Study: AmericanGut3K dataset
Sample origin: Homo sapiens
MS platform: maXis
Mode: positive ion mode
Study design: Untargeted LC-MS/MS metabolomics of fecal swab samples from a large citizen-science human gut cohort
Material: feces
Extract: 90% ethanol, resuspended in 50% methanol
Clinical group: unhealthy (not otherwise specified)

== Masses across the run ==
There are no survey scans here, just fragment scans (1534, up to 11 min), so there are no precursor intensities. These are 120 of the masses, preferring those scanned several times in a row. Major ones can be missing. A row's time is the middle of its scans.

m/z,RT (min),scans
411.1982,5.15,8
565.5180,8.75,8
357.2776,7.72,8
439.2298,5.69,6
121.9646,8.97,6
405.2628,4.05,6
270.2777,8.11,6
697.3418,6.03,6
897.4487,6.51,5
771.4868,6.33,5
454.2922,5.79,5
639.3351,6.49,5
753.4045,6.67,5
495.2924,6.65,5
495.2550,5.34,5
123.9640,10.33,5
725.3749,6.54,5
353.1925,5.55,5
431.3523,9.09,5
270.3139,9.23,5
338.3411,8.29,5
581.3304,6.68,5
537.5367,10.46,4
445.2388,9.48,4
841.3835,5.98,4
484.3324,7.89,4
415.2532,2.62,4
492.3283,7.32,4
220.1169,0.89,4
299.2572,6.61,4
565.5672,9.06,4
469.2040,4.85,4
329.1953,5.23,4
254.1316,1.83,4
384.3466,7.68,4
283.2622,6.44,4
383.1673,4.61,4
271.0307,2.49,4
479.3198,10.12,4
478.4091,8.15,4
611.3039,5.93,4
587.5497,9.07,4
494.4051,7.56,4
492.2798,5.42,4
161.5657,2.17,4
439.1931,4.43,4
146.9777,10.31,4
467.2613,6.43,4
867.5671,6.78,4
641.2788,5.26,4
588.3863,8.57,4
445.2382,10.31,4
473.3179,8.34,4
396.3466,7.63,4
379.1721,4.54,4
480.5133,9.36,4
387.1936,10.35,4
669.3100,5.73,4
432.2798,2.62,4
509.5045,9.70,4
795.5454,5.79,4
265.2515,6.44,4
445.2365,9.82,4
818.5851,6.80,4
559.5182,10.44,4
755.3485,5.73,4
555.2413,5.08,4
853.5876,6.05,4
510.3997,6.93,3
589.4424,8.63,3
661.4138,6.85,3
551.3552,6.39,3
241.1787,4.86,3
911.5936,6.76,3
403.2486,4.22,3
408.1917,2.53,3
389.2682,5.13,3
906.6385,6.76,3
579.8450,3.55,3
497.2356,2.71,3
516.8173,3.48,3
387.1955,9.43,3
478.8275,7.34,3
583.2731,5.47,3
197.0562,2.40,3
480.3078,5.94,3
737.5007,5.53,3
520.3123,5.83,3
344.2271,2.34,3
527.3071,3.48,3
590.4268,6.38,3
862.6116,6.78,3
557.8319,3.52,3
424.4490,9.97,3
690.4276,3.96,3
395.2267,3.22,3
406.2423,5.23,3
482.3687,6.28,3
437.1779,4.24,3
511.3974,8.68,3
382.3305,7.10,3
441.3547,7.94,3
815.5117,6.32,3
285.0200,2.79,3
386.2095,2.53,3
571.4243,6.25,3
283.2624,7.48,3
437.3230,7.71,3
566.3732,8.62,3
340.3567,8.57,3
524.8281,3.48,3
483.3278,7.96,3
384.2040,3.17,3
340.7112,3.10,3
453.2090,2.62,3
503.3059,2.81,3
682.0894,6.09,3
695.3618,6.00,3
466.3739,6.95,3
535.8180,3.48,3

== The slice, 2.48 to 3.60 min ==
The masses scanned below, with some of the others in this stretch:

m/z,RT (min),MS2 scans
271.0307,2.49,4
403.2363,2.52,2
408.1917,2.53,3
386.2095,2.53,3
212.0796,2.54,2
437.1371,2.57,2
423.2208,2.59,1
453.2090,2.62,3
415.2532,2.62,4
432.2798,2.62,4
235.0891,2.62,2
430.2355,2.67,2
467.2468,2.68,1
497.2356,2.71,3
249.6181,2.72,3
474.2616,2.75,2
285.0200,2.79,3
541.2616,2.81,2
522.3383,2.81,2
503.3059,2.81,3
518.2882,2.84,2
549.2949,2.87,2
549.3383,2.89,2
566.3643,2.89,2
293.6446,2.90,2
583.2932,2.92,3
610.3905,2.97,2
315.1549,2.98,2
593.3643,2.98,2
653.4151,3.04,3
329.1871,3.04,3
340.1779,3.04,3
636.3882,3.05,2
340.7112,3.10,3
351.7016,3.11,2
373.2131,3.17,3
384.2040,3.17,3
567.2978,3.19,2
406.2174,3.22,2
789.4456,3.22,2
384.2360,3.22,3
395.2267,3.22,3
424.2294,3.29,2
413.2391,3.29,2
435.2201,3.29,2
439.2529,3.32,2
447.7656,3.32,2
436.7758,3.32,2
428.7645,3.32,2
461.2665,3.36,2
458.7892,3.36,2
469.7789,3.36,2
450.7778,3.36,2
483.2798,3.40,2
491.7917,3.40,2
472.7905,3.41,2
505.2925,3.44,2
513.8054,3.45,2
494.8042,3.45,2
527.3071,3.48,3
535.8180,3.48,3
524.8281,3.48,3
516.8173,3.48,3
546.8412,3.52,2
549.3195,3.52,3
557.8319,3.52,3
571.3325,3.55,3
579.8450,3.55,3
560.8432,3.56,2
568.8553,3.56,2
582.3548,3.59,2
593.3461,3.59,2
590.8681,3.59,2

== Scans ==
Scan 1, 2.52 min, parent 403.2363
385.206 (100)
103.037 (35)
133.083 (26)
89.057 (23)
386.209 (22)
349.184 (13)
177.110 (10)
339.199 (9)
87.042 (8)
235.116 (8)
Likely magnesium adduct ion: MgC14H36N4O6Na+.

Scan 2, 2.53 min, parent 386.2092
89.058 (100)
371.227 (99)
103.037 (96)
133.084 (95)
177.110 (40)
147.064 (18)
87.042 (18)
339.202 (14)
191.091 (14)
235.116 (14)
Likely magnesium adduct ion: MgC13H34N2O9+.

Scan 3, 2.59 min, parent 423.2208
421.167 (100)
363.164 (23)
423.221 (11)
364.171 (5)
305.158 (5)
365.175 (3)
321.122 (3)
Tentative composition C26H32ClN2O+. A better scan would help confirm this. Some main peaks are unassigned, so the spectrum may be mixed.

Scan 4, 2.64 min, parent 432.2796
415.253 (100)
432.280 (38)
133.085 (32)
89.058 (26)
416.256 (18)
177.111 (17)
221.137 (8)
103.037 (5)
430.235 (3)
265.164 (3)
Losses from the precursor: NH3 to 415.253. Likely Nonaethylene glycol, OCCOCCOCCOCCOCCOCCOCCOCCOCCO (C18H38O10, [M+NH4]+). Likely class: Organooxygen compounds.
Ranked candidates for C18H38O10 [M+NH4]+: 87% Nonaethylene glycol, OCCOCCOCCOCCOCCOCCOCCOCCOCCO; 13% none of these

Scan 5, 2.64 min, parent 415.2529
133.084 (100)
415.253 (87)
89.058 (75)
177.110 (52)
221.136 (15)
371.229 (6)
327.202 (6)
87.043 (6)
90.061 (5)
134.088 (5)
Comes out with scan 4, and the two masses fit one molecule, C18H38O10, as [M+NH4]+ there and [M+H]+ here. That would make the ion C18H39O10+.

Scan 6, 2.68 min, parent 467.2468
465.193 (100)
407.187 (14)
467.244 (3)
Tentative composition C19H40NaO11+. Another ion of the same compound would help confirm this. Some main peaks are unassigned, so the spectrum may be mixed.

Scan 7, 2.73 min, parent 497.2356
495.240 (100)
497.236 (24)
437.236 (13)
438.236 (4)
Tentative composition C20H42KO11+. Another ion of the same compound would help confirm this. Some main peaks are unassigned, so the spectrum may be mixed.

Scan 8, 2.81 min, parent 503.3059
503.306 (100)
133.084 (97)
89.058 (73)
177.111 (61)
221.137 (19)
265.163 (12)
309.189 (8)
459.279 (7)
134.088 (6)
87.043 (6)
Ion formula C22H47O12+; adduct and structure open.

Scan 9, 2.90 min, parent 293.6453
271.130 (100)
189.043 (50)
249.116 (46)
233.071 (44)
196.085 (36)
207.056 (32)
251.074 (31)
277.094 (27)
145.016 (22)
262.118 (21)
No formula scored well. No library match.

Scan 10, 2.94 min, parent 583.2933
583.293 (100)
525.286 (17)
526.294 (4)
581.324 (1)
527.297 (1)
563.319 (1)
Tentative composition C34H39N4O5+.
Ranked candidates for C34H38N4O5 [M+H]+: 14% Avenciguat, CCOc1c(C(=O)O)cnn1-c1cccc(-c2cccc(C)c2OCc2ccc3c(c2C)CCN(C2CCOCC2)C3)n1; 86% none of these

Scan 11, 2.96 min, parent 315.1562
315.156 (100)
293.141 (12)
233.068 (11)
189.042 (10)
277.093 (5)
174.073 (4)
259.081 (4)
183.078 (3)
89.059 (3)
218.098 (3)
By mass alone: 89.059 C4H9O2+. Often a marker: 89.059 (polyethylene glycol unit); isomers are possible. No formula scored well. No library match.

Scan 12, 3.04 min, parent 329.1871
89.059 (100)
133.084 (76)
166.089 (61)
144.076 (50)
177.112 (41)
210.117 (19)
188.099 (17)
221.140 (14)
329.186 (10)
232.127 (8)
Tentative composition C19H25N2O3+. A better scan would help confirm this. Some main peaks are unassigned, so the spectrum may be mixed.

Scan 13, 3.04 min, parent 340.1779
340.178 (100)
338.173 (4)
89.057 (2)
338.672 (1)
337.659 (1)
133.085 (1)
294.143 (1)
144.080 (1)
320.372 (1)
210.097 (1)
By mass alone: 144.080 C10H10N+. No formula scored well. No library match.

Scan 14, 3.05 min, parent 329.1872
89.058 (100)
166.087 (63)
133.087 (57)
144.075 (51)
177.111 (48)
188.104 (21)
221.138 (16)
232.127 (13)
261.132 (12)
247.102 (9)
Tentative composition C19H25N2O3+. A better scan would help confirm this. Some main peaks are unassigned, so the spectrum may be mixed.

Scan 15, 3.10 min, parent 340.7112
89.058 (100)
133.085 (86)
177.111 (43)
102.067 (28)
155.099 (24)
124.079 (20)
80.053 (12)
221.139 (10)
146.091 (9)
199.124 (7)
No formula scored well. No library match.

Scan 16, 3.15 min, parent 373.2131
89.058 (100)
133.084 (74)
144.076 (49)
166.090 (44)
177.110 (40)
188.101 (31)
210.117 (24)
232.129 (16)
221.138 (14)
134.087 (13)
Likely magnesium adduct ion: MgC11H33N4O8+.

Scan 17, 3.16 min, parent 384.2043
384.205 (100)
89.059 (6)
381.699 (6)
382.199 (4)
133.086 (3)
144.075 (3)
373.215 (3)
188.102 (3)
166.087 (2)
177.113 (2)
By mass alone: 166.087 C9H12NO2+, 89.059 C4H9O2+. Often a marker: 89.059 (polyethylene glycol unit); isomers are possible. No formula scored well. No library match.

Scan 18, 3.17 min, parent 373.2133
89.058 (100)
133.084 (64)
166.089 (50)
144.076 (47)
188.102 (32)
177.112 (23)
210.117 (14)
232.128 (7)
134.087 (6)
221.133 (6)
Likely magnesium adduct ion: MgC11H33N4O8+.

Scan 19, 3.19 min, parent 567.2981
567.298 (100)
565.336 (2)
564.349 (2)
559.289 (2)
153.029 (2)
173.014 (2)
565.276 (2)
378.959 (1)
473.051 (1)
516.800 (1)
Tentative composition C24H48NaO13+. Another ion of the same compound would help confirm this.

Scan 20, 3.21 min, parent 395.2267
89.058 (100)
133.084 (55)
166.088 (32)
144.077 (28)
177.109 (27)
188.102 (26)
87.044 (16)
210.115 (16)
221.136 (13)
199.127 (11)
Tentative composition C18H35O9+. Another ion of the same compound would help confirm this. Some main peaks are unassigned, so the spectrum may be mixed.

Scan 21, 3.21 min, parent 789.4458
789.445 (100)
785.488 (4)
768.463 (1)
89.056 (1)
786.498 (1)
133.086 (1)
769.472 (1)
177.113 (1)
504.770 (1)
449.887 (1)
Tentative composition C34H70NaO18+. Another ion of the same compound would help confirm this.

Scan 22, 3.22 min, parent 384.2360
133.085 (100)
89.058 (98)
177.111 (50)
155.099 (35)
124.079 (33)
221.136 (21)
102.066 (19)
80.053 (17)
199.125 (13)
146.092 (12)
Tentative composition C20H34NO6+. A better scan would help confirm this.

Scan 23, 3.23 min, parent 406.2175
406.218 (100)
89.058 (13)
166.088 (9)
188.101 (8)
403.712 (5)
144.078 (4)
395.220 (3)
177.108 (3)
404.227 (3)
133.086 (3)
Likely magnesium adduct ion: MgC16H35N4O4Cl+.

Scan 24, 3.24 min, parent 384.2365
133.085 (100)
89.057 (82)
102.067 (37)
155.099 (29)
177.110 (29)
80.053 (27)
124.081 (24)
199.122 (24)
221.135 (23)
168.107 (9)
Tentative composition C20H34NO6+. A better scan would help confirm this. Some main peaks are unassigned, so the spectrum may be mixed.

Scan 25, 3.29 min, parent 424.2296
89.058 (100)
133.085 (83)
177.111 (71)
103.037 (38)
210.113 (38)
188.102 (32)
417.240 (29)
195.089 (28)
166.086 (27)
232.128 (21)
Likely magnesium adduct ion: MgC16H37N4O5Cl+.

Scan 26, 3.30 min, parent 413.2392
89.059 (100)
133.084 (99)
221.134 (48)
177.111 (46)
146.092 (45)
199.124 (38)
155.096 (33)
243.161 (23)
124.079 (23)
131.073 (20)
Likely magnesium adduct ion: MgC15H39N3O6S+.

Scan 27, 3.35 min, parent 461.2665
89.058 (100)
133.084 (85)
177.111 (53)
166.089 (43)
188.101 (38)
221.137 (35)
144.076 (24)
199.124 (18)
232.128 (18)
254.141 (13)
By mass alone: 144.076 C5H10N3O2+. No formula scored well. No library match.

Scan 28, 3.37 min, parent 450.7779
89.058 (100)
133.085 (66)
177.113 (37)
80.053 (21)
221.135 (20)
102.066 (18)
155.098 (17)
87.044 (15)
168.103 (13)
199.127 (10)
By mass alone: 102.066 C3H8N3O+, 87.044 C4H7O2+. No formula scored well. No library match.

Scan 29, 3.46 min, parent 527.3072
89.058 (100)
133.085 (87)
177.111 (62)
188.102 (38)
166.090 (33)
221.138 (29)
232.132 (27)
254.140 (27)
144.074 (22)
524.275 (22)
Tentative composition C24H47O12+. A better scan would help confirm this. Some main peaks are unassigned, so the spectrum may be mixed.

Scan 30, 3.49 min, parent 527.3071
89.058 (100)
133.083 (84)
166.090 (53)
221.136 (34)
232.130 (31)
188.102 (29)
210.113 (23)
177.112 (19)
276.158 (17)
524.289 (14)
Tentative composition C24H47O12+. A better scan would help confirm this. Some main peaks are unassigned, so the spectrum may be mixed.

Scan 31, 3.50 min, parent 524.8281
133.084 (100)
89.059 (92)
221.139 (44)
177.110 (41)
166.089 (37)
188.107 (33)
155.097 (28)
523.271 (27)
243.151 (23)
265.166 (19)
By mass alone: 89.059 C4H9O2+. Often a marker: 89.059 (polyethylene glycol unit); isomers are possible. No formula scored well. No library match.

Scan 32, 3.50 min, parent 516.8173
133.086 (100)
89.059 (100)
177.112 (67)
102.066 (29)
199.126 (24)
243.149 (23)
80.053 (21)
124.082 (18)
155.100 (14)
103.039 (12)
By mass alone: 103.039 C4H7O3+, 89.059 C4H9O2+. Often a marker: 89.059 (polyethylene glycol unit); isomers are possible. No formula scored well. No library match.

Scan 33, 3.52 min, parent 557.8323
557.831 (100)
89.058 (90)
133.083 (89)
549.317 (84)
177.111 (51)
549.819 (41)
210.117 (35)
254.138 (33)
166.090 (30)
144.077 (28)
No formula scored well. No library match.

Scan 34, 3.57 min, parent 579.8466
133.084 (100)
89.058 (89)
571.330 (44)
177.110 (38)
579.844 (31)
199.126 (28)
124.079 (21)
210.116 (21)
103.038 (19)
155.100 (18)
By mass alone: 103.038 C4H7O3+. No formula scored well. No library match.

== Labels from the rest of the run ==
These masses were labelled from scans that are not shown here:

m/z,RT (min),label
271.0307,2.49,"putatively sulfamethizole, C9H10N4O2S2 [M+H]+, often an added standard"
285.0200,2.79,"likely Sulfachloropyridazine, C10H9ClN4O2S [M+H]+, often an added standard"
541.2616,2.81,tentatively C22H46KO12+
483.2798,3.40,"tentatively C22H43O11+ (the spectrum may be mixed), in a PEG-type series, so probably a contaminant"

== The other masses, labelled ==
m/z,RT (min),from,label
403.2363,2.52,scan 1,"probably a magnesium adduct ion, in a PEG-type series, so probably a contaminant"
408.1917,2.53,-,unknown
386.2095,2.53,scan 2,"probably a magnesium adduct ion, in a PEG-type series, so probably a contaminant"
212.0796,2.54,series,"probably an ethoxylated polymer, one of a series with steps of C2H4O"
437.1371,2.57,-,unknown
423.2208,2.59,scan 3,tentatively C26H32ClN2O+ (the spectrum may be mixed)
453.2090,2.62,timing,"probably [M+K]+ of the molecule that gives 432.2798 (likely Nonaethylene glycol), usually a lab contaminant"
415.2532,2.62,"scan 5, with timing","probably [M+H]+ of the molecule that gives 432.2798 (likely Nonaethylene glycol), usually a lab contaminant"
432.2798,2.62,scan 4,"likely Nonaethylene glycol, C18H38O10 [M+NH4]+, usually a lab contaminant"
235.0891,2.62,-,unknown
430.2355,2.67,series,"probably an ethoxylated polymer, one of a series with steps of C2H4O"
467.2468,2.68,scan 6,tentatively C19H40NaO11+ (the spectrum may be mixed)
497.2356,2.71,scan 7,tentatively C20H42KO11+ (the spectrum may be mixed)
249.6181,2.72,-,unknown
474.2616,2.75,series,"probably an ethoxylated polymer, one of a series with steps of C2H4O"
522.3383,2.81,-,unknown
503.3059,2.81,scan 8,probably C22H47O12+
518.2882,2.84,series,"probably an ethoxylated polymer, one of a series with steps of C2H4O"
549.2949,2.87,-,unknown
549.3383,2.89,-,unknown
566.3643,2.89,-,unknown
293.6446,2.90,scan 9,unknown
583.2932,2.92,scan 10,tentatively C34H39N4O5+
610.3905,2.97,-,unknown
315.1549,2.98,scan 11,unknown
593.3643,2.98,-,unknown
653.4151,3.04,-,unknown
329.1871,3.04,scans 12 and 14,tentatively C19H25N2O3+ (the spectrum may be mixed)
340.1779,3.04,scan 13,unknown
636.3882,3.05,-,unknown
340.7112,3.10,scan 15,unknown
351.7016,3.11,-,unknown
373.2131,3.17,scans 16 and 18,"probably a magnesium adduct ion, in a PEG-type series, so probably a contaminant"
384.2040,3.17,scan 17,unknown
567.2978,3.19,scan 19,tentatively C24H48NaO13+
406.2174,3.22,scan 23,probably a magnesium adduct ion
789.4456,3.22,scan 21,tentatively C34H70NaO18+
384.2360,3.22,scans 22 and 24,tentatively C20H34NO6+
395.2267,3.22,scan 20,"tentatively C18H35O9+ (the spectrum may be mixed), in a PEG-type series, so probably a contaminant"
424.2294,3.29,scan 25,probably a magnesium adduct ion
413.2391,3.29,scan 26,"probably a magnesium adduct ion, in a PEG-type series, so probably a contaminant"
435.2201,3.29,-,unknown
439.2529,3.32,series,"probably an ethoxylated polymer, one of a series with steps of C2H4O"
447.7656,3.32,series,"probably an ethoxylated polymer, one of a series with steps of C2H4O"
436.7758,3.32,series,"probably an ethoxylated polymer, one of a series with steps of C2H4O"
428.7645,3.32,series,"probably an ethoxylated polymer, one of a series with steps of C2H4O"
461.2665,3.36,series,"probably an ethoxylated polymer, one of a series with steps of C2H4O"
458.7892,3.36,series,"probably an ethoxylated polymer, one of a series with steps of C2H4O"
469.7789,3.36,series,"probably an ethoxylated polymer, one of a series with steps of C2H4O"
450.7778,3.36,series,"probably an ethoxylated polymer, one of a series with steps of C2H4O"
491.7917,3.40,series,"probably an ethoxylated polymer, one of a series with steps of C2H4O"
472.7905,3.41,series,"probably an ethoxylated polymer, one of a series with steps of C2H4O"
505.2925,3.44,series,"probably an ethoxylated polymer, one of a series with steps of C2H4O"
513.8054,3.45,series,"probably an ethoxylated polymer, one of a series with steps of C2H4O"
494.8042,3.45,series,"probably an ethoxylated polymer, one of a series with steps of C2H4O"
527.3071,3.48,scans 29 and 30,"tentatively C24H47O12+ (the spectrum may be mixed), in a PEG-type series, so probably a contaminant"
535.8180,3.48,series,"probably an ethoxylated polymer, one of a series with steps of C2H4O"
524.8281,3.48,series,"probably an ethoxylated polymer, one of a series with steps of C2H4O"
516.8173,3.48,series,"probably an ethoxylated polymer, one of a series with steps of C2H4O"
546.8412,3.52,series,"probably an ethoxylated polymer, one of a series with steps of C2H4O"
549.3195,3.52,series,"probably an ethoxylated polymer, one of a series with steps of C2H4O"
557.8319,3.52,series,"probably an ethoxylated polymer, one of a series with steps of C2H4O"
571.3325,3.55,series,"probably an ethoxylated polymer, one of a series with steps of C2H4O"
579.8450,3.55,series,"probably an ethoxylated polymer, one of a series with steps of C2H4O"
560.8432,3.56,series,"probably an ethoxylated polymer, one of a series with steps of C2H4O"
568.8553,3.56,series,"probably an ethoxylated polymer, one of a series with steps of C2H4O"
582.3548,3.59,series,"probably an ethoxylated polymer, one of a series with steps of C2H4O"
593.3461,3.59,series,"probably an ethoxylated polymer, one of a series with steps of C2H4O"
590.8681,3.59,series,"probably an ethoxylated polymer, one of a series with steps of C2H4O"

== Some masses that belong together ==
- At 2.62 min, 3 masses probably come from one molecule, likely Nonaethylene glycol (C18H38O10), usually a lab contaminant: 432.2798 [M+NH4]+, 415.2532 [M+H]+ and 453.2090 [M+K]+.